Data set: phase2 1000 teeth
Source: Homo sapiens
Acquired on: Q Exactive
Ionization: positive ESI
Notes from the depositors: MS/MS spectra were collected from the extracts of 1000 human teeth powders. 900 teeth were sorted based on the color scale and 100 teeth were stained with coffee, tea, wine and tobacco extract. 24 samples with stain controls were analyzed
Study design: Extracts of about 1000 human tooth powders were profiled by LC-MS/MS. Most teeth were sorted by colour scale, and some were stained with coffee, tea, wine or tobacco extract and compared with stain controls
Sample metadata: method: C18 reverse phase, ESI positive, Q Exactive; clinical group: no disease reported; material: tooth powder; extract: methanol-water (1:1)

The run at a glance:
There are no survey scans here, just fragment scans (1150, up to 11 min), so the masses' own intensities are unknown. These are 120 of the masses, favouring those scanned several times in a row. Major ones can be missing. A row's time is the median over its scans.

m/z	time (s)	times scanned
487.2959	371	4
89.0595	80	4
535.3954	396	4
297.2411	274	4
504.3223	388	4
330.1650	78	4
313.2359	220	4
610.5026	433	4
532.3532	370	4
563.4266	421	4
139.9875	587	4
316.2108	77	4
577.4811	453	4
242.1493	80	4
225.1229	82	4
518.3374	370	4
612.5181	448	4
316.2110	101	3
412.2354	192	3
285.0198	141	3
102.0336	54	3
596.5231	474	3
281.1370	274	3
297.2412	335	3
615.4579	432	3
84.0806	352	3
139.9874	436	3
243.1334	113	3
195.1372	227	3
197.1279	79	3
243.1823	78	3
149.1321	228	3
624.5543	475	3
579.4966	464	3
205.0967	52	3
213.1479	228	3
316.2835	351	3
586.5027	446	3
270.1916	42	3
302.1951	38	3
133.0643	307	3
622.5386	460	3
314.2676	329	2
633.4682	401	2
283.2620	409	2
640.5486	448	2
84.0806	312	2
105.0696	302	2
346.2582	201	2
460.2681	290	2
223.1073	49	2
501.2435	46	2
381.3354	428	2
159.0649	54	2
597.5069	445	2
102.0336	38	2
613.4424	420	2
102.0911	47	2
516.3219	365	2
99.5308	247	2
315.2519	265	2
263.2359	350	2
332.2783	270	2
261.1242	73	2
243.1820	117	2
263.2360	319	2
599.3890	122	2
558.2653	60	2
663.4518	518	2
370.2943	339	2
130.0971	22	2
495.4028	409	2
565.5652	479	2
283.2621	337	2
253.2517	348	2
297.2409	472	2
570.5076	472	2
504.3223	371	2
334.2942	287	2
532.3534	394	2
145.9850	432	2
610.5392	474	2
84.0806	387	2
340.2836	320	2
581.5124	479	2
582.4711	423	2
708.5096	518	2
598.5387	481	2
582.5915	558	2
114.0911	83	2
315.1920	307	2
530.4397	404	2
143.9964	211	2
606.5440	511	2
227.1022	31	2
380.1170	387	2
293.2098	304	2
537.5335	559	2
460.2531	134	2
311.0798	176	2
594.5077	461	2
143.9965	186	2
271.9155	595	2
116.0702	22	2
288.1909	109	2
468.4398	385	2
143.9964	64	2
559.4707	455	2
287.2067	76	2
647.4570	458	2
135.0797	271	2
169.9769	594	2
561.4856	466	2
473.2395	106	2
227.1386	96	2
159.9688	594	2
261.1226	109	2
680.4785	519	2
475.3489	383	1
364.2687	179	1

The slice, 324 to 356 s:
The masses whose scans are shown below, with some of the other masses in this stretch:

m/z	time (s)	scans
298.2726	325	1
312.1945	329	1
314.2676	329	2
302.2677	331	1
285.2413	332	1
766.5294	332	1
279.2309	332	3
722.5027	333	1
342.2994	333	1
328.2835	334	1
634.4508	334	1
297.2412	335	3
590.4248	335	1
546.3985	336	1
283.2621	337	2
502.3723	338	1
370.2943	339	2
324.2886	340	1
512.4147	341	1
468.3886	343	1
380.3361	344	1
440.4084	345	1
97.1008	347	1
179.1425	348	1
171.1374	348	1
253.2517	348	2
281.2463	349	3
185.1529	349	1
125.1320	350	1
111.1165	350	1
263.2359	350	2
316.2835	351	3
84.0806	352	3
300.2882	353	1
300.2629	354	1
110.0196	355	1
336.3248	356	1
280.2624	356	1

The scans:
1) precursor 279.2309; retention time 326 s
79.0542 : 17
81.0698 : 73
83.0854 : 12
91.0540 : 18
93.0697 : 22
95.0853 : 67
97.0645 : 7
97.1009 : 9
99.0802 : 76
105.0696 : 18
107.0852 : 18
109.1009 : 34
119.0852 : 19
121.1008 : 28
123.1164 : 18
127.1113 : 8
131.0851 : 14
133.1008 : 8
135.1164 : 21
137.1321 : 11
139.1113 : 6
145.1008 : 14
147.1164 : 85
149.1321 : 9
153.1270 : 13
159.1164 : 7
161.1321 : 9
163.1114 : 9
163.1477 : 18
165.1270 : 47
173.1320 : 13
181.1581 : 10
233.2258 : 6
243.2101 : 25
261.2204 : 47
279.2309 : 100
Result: Ion formula C18H31O2+; adduct and structure open.
Fragment ions: 79.0542 C6H7+; 81.0698 C6H9+; 83.0854 C6H11+; 91.0540 C7H7+; 93.0697 C7H9+; 95.0853 C7H11+; 97.0645 C6H9O+; 97.1009 C7H13+; 99.0802 C6H11O+; 105.0696 C8H9+; 107.0852 C8H11+; 109.1009 C8H13+; 119.0852 C9H11+; 121.1008 C9H13+; 123.1164 C9H15+; 127.1113 C8H15O+; 131.0851 C10H11+; 133.1008 C10H13+; 135.1164 C10H15+; 137.1321 C10H17+; 139.1113 C9H15O+; 145.1008 C11H13+; 147.1164 C11H15+; 149.1321 C11H17+; 153.1270 C10H17O+; 161.1321 C12H17+; 163.1114 C11H15O+; 163.1477 C12H19+; 165.1270 C11H17O+; 181.1581 C12H21O+ (loss of C6H10O); 233.2258 C17H29+ (loss of CH2O2); 243.2101 C18H27+ (loss of 2 H2O); 261.2204 C18H29O+ (loss of H2O); 279.2309 precursor

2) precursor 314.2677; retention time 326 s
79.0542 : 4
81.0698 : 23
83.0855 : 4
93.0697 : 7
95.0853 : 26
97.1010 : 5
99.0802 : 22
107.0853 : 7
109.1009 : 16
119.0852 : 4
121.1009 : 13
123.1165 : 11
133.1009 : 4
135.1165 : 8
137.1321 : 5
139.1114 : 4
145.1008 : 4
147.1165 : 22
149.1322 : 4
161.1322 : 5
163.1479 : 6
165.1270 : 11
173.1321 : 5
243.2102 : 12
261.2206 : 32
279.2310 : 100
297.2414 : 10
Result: Ion formula C18H36NO3+; adduct and structure open.
Fragment ions: 79.0542 C6H7+; 81.0698 C6H9+; 83.0855 C6H11+; 93.0697 C7H9+; 95.0853 C7H11+; 97.1010 C7H13+; 99.0802 C6H11O+; 107.0853 C8H11+; 109.1009 C8H13+; 119.0852 C9H11+; 121.1009 C9H13+; 123.1165 C9H15+; 133.1009 C10H13+; 135.1165 C10H15+; 137.1321 C10H17+; 139.1114 C9H15O+; 145.1008 C11H13+; 147.1165 C11H15+; 149.1322 C11H17+; 161.1322 C12H17+; 163.1479 C12H19+; 165.1270 C11H17O+; 243.2102 C18H27+; 261.2206 C18H29O+ (loss of 2 H2O + NH3); 279.2310 C18H31O2+ (loss of H2O + NH3); 297.2414 C18H33O3+ (loss of NH3)

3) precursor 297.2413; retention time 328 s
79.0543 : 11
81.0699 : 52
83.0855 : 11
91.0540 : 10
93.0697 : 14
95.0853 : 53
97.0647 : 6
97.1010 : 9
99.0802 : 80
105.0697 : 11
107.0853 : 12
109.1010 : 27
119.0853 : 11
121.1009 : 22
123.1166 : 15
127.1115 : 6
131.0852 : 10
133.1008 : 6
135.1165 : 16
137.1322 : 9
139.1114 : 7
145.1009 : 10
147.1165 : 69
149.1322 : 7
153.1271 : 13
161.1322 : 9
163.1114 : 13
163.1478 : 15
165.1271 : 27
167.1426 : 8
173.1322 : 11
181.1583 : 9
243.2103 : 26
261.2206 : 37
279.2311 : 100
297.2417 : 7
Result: Ion formula C18H33O3+; adduct and structure open.
Fragment ions: 79.0543 C6H7+; 81.0699 C6H9+; 83.0855 C6H11+; 91.0540 C7H7+; 93.0697 C7H9+; 95.0853 C7H11+; 97.0647 C6H9O+; 97.1010 C7H13+; 99.0802 C6H11O+; 105.0697 C8H9+; 107.0853 C8H11+; 109.1010 C8H13+; 119.0853 C9H11+; 121.1009 C9H13+; 123.1166 C9H15+; 127.1115 C8H15O+; 131.0852 C10H11+; 133.1008 C10H13+; 135.1165 C10H15+; 137.1322 C10H17+; 139.1114 C9H15O+; 145.1009 C11H13+; 147.1165 C11H15+; 149.1322 C11H17+; 153.1271 C10H17O+; 161.1322 C12H17+; 163.1114 C11H15O+; 163.1478 C12H19+; 165.1271 C11H17O+; 167.1426 C11H19O+; 181.1583 C12H21O+; 243.2103 C18H27+ (loss of 3 H2O); 261.2206 C18H29O+ (loss of 2 H2O); 279.2311 C18H31O2+ (loss of H2O); 297.2417 precursor

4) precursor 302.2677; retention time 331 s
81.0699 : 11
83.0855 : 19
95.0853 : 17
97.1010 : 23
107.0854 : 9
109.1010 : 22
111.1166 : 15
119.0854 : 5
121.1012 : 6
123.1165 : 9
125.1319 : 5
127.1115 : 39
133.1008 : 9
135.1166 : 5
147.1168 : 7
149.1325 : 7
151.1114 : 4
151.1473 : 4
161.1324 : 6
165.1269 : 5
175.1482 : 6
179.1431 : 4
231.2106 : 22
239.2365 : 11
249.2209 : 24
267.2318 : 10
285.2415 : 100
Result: Ion formula C17H36NO3+; adduct and structure open.
Fragment ions: 81.0699 C6H9+; 83.0855 C6H11+; 95.0853 C7H11+; 97.1010 C7H13+; 107.0854 C8H11+; 109.1010 C8H13+; 111.1166 C8H15+; 119.0854 C9H11+; 121.1012 C9H13+; 123.1165 C9H15+; 125.1319 C9H17+; 127.1115 C8H15O+; 133.1008 C10H13+; 135.1166 C10H15+; 147.1168 C11H15+; 149.1325 C11H17+; 151.1114 C10H15O+; 151.1473 C11H19+; 161.1324 C12H17+; 165.1269 C11H17O+; 231.2106 C17H27+; 239.2365 C16H31O+ (loss of CH5NO2); 249.2209 C17H29O+ (loss of 2 H2O + NH3); 267.2318 C17H31O2+ (loss of H2O + NH3); 285.2415 C17H33O3+ (loss of NH3)

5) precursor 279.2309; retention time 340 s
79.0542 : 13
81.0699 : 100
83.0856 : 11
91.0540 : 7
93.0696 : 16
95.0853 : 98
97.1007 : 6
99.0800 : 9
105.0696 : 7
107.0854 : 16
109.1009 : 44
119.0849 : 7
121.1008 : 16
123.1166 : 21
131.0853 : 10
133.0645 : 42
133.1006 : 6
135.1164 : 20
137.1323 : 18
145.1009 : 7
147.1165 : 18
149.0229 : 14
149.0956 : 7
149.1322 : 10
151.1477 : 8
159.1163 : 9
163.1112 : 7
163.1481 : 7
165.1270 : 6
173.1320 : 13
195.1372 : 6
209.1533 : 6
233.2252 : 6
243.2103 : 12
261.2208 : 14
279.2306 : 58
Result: Lipid FA 18:3 (C18H30O2, [M+H]+), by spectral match.
Fragment ions: 79.0542 C6H7+; 81.0699 C6H9+; 83.0856 C6H11+; 91.0540 C7H7+; 93.0696 C7H9+; 95.0853 C7H11+; 97.1007 C7H13+; 105.0696 C8H9+; 107.0854 C8H11+; 109.1009 C8H13+; 119.0849 C9H11+; 121.1008 C9H13+; 123.1166 C9H15+; 131.0853 C10H11+; 133.1006 C10H13+; 135.1164 C10H15+; 137.1323 C10H17+; 145.1009 C11H13+; 147.1165 C11H15+; 149.0956 C10H13O+; 149.1322 C11H17+; 151.1477 C11H19+; 163.1112 C11H15O+; 163.1481 C12H19+; 195.1372 C12H19O2+ (loss of C6H12); 209.1533 C13H21O2+ (loss of C5H10); 243.2103 C18H27+ (loss of 2 H2O); 261.2208 C18H29O+ (loss of H2O); 279.2306 precursor

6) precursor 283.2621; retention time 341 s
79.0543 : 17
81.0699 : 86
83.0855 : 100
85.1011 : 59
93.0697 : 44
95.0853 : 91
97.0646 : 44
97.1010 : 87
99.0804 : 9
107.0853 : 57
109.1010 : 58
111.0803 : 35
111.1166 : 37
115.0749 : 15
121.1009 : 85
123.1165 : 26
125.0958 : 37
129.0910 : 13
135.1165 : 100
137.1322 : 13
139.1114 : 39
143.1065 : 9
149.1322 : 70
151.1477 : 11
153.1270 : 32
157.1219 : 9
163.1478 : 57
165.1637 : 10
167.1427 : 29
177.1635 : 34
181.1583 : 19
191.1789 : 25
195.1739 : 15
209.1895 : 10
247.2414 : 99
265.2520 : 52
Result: Ion formula C18H35O2+; adduct and structure open.
Fragment ions: 79.0543 C6H7+; 81.0699 C6H9+; 83.0855 C6H11+; 85.1011 C6H13+; 93.0697 C7H9+; 95.0853 C7H11+; 97.0646 C6H9O+; 97.1010 C7H13+; 99.0804 C6H11O+; 107.0853 C8H11+; 109.1010 C8H13+; 111.0803 C7H11O+; 111.1166 C8H15+; 115.0749 C6H11O2+; 121.1009 C9H13+; 123.1165 C9H15+; 125.0958 C8H13O+; 129.0910 C7H13O2+; 135.1165 C10H15+; 137.1322 C10H17+; 139.1114 C9H15O+; 143.1065 C8H15O2+; 149.1322 C11H17+; 151.1477 C11H19+; 153.1270 C10H17O+; 157.1219 C9H17O2+; 165.1637 C12H21+; 167.1427 C11H19O+; 181.1583 C12H21O+; 195.1739 C13H23O+ (loss of C5H12O); 209.1895 C14H25O+ (loss of C4H10O); 247.2414 C18H31+ (loss of 2 H2O); 265.2520 C18H33O+ (loss of H2O)

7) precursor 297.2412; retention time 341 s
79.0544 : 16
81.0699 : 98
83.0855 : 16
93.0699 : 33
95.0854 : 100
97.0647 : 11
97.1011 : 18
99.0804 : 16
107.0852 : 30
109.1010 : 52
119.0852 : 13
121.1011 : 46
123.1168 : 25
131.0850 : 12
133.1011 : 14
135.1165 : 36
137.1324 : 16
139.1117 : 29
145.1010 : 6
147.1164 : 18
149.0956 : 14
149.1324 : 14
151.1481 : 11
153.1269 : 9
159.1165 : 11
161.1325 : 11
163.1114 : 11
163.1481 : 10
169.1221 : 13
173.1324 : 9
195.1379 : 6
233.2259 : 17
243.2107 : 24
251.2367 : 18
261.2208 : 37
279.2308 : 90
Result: Ion formula C18H33O3+; adduct and structure open.
Fragment ions: 79.0544 C6H7+; 81.0699 C6H9+; 83.0855 C6H11+; 93.0699 C7H9+; 95.0854 C7H11+; 97.0647 C6H9O+; 97.1011 C7H13+; 99.0804 C6H11O+; 107.0852 C8H11+; 109.1010 C8H13+; 119.0852 C9H11+; 121.1011 C9H13+; 123.1168 C9H15+; 131.0850 C10H11+; 133.1011 C10H13+; 135.1165 C10H15+; 137.1324 C10H17+; 139.1117 C9H15O+; 145.1010 C11H13+; 147.1164 C11H15+; 149.0956 C10H13O+; 149.1324 C11H17+; 151.1481 C11H19+; 153.1269 C10H17O+; 159.1165 C12H15+; 161.1325 C12H17+; 163.1114 C11H15O+; 163.1481 C12H19+; 169.1221 C10H17O2+; 195.1379 C12H19O2+; 233.2259 C17H29+ (loss of CH2O2 + H2O); 243.2107 C18H27+ (loss of 3 H2O); 251.2367 C17H31O+ (loss of CH2O2); 261.2208 C18H29O+ (loss of 2 H2O); 279.2308 C18H31O2+ (loss of H2O)

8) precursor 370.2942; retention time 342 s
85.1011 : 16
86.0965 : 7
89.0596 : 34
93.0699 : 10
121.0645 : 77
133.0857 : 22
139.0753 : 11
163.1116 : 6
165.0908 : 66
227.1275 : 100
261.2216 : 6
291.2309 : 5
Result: Ion formula C21H40NO4+; adduct and structure open.
Fragment ions: 85.1011 C6H13+; 93.0699 C7H9+; 121.0645 C8H9O+; 139.0753 C8H11O2+; 163.1116 C11H15O+; 165.0908 C10H13O2+; 227.1275 C12H19O4+; 261.2216 C18H29O+; 291.2309 C19H31O2+

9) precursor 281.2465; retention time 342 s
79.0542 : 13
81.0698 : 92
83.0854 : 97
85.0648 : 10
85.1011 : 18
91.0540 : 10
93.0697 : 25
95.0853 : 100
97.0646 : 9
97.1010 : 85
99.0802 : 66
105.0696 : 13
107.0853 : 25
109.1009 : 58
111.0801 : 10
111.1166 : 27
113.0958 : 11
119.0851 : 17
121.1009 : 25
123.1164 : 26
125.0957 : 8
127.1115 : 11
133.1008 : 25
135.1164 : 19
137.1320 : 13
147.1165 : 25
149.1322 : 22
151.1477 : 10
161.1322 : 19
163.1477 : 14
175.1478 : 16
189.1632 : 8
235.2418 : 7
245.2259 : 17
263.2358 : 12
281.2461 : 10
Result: Ion formula C18H33O2+; adduct and structure open.
Fragment ions: 79.0542 C6H7+; 81.0698 C6H9+; 83.0854 C6H11+; 85.0648 C5H9O+; 85.1011 C6H13+; 91.0540 C7H7+; 93.0697 C7H9+; 95.0853 C7H11+; 97.0646 C6H9O+; 97.1010 C7H13+; 99.0802 C6H11O+; 105.0696 C8H9+; 107.0853 C8H11+; 109.1009 C8H13+; 111.0801 C7H11O+; 111.1166 C8H15+; 113.0958 C7H13O+; 119.0851 C9H11+; 121.1009 C9H13+; 123.1164 C9H15+; 125.0957 C8H13O+; 127.1115 C8H15O+; 133.1008 C10H13+; 135.1164 C10H15+; 137.1320 C10H17+; 147.1165 C11H15+; 149.1322 C11H17+; 151.1477 C11H19+; 163.1477 C12H19+; 235.2418 C17H31+ (loss of CH2O2); 245.2259 C18H29+ (loss of 2 H2O); 263.2358 C18H31O+ (loss of H2O); 281.2461 precursor

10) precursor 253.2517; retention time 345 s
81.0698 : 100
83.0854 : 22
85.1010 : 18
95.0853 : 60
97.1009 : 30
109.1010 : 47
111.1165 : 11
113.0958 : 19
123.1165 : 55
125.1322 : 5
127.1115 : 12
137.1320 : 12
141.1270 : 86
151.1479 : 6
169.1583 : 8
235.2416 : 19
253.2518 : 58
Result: Ion formula C17H33O+; adduct and structure open.
Fragment ions: 81.0698 C6H9+; 83.0854 C6H11+; 85.1010 C6H13+; 95.0853 C7H11+; 97.1009 C7H13+; 109.1010 C8H13+; 111.1165 C8H15+; 113.0958 C7H13O+; 123.1165 C9H15+; 125.1322 C9H17+; 127.1115 C8H15O+; 137.1320 C10H17+; 141.1270 C9H17O+; 151.1479 C11H19+; 169.1583 C11H21O+ (loss of C6H12); 235.2416 C17H31+ (loss of H2O); 253.2518 precursor

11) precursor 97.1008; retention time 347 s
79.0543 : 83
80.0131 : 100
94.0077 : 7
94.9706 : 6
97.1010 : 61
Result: Best ion formula, uncertain: C7H13+.

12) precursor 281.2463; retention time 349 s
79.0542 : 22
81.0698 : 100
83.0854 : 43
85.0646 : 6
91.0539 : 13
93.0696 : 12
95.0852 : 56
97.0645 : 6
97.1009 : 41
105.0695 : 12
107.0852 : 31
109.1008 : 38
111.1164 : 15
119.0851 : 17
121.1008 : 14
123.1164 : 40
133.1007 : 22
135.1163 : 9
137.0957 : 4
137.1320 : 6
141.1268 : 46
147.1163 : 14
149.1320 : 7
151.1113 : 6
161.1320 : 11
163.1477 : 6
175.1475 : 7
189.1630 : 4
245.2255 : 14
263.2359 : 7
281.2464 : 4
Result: Ion formula C18H33O2+; adduct and structure open.
Fragment ions: 79.0542 C6H7+; 81.0698 C6H9+; 83.0854 C6H11+; 85.0646 C5H9O+; 91.0539 C7H7+; 93.0696 C7H9+; 95.0852 C7H11+; 97.0645 C6H9O+; 97.1009 C7H13+; 105.0695 C8H9+; 107.0852 C8H11+; 109.1008 C8H13+; 111.1164 C8H15+; 119.0851 C9H11+; 121.1008 C9H13+; 123.1164 C9H15+; 133.1007 C10H13+; 135.1163 C10H15+; 137.0957 C9H13O+; 137.1320 C10H17+; 141.1268 C9H17O+; 147.1163 C11H15+; 149.1320 C11H17+; 151.1113 C10H15O+; 163.1477 C12H19+; 245.2255 C18H29+ (loss of 2 H2O); 263.2359 C18H31O+ (loss of H2O); 281.2464 precursor

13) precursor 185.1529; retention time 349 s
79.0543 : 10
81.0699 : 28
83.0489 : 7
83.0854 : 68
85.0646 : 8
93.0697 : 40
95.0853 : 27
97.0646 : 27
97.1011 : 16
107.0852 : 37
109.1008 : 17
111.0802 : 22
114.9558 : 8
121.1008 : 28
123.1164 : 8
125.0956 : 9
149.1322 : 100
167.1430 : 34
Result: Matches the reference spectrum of delta-Undecalactone. Formula C11H20O2, ion [M+H]+, structure CCCCCCC1CCCC(=O)O1.
Fragment ions: 81.0699 C6H9+; 83.0854 C6H11+; 93.0697 C7H9+; 95.0853 C7H11+ (loss of C4H10O2); 97.0646 C6H9O+ (loss of C5H12O); 107.0852 C8H11+; 109.1008 C8H13+ (loss of C3H8O2); 111.0802 C7H11O+ (loss of C4H10O); 121.1008 C9H13+; 123.1164 C9H15+ (loss of C2H6O2); 125.0956 C8H13O+ (loss of C3H8O); 149.1322 C11H17+ (loss of 2 H2O); 167.1430 C11H19O+ (loss of H2O)

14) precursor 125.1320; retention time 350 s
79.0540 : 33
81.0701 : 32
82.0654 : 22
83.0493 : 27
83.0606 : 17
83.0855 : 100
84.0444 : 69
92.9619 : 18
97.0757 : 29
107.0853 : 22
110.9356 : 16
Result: Best ion formula, uncertain: C9H17+.

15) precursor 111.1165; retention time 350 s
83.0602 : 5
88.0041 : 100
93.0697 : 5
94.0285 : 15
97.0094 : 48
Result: Ion formula C8H15+; adduct and structure open. Possibly formed in the source. Much of the strong signal is not assigned to this ion.

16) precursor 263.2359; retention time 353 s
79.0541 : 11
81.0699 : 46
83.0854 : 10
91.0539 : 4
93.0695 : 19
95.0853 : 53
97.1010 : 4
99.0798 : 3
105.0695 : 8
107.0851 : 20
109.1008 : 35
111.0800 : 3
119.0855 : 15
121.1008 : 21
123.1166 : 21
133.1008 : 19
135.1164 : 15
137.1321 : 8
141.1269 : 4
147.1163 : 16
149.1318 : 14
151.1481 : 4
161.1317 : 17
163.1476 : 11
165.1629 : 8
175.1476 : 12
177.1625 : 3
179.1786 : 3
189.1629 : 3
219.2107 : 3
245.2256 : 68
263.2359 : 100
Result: Ion formula C18H31O+; adduct and structure open.
Fragment ions: 79.0541 C6H7+; 81.0699 C6H9+; 83.0854 C6H11+; 91.0539 C7H7+; 93.0695 C7H9+; 95.0853 C7H11+; 97.1010 C7H13+; 99.0798 C6H11O+; 105.0695 C8H9+; 107.0851 C8H11+; 109.1008 C8H13+; 111.0800 C7H11O+; 119.0855 C9H11+; 121.1008 C9H13+; 123.1166 C9H15+; 133.1008 C10H13+; 135.1164 C10H15+; 137.1321 C10H17+; 141.1269 C9H17O+; 147.1163 C11H15+; 149.1318 C11H17+; 151.1481 C11H19+; 161.1317 C12H17+; 163.1476 C12H19+; 165.1629 C12H21+ (loss of C6H10O); 175.1476 C13H19+ (loss of C5H12O); 177.1625 C13H21+ (loss of C5H10O); 179.1786 C13H23+ (loss of C5H8O); 189.1629 C14H21+ (loss of C4H10O); 219.2107 C16H27+ (loss of C2H4O); 245.2256 C18H29+ (loss of H2O); 263.2359 precursor

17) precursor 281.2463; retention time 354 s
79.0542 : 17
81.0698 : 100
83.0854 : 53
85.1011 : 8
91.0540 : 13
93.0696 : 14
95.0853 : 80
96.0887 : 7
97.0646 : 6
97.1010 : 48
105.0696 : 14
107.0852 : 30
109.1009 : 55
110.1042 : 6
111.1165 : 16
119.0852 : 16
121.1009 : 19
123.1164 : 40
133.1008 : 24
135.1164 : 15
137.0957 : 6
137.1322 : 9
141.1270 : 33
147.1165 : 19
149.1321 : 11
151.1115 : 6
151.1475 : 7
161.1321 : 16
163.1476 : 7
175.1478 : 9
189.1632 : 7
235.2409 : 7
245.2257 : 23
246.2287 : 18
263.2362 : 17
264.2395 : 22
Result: Ion formula C18H33O2+; adduct and structure open.
Fragment ions: 79.0542 C6H7+; 81.0698 C6H9+; 83.0854 C6H11+; 85.1011 C6H13+; 91.0540 C7H7+; 93.0696 C7H9+; 95.0853 C7H11+; 97.0646 C6H9O+; 97.1010 C7H13+; 105.0696 C8H9+; 107.0852 C8H11+; 109.1009 C8H13+; 111.1165 C8H15+; 119.0852 C9H11+; 121.1009 C9H13+; 123.1164 C9H15+; 133.1008 C10H13+; 135.1164 C10H15+; 137.0957 C9H13O+; 137.1322 C10H17+; 141.1270 C9H17O+; 147.1165 C11H15+; 149.1321 C11H17+; 151.1115 C10H15O+; 151.1475 C11H19+; 163.1476 C12H19+; 235.2409 C17H31+ (loss of CH2O2); 245.2257 C18H29+ (loss of 2 H2O); 263.2362 C18H31O+ (loss of H2O)

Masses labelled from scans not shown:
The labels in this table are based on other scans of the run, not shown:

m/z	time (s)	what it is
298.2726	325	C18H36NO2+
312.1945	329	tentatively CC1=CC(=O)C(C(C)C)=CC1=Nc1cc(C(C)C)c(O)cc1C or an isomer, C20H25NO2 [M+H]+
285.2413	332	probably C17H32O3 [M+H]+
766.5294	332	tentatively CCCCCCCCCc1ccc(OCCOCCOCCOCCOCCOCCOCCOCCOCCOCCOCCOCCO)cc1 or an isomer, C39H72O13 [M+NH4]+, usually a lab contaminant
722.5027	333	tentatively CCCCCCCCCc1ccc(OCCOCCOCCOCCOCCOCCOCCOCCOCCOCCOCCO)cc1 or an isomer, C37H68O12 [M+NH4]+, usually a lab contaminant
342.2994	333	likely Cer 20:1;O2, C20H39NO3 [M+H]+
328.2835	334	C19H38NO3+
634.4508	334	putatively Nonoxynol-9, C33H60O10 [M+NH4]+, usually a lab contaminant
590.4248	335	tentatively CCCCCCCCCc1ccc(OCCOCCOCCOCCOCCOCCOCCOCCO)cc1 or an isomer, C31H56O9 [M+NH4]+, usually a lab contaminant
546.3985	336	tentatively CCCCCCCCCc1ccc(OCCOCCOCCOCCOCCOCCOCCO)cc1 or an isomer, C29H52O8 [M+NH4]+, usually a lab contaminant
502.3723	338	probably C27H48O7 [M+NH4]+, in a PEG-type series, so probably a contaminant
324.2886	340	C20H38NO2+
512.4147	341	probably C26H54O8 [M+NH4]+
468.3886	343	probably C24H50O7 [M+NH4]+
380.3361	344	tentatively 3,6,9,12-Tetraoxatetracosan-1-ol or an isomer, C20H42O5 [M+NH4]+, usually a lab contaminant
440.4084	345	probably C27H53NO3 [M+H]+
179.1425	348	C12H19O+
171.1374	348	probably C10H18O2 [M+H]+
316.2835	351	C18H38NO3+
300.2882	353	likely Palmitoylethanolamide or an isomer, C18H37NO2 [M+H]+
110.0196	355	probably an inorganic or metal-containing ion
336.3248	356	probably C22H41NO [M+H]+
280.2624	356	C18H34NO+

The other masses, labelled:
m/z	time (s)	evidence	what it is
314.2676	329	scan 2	C18H36NO3+
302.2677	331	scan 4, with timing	probably [M+NH4]+ of the molecule that gives 285.2413 (C17H32O3)
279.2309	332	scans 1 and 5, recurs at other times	putatively FA 18:3, C18H30O2 [M+H]+ (perhaps background, or a peak's tail)
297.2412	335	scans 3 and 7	C18H33O3+
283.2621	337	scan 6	C18H35O2+
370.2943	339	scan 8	C21H40NO4+, in a PEG-type series, so probably a contaminant
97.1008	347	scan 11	tentatively C7H13+
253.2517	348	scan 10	C17H33O+
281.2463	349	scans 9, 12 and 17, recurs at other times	C18H33O2+ (perhaps background, or a peak's tail)
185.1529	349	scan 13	putatively delta-Undecalactone, C11H20O2 [M+H]+
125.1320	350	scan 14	tentatively C9H17+
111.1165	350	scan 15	probably C8H15+ (the spectrum may be mixed)
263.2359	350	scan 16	C18H31O+
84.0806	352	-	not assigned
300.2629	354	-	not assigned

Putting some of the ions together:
- At 332 s, 2 masses probably come from one molecule, C17H32O3: 285.2413 [M+H]+ and 302.2677 [M+NH4]+.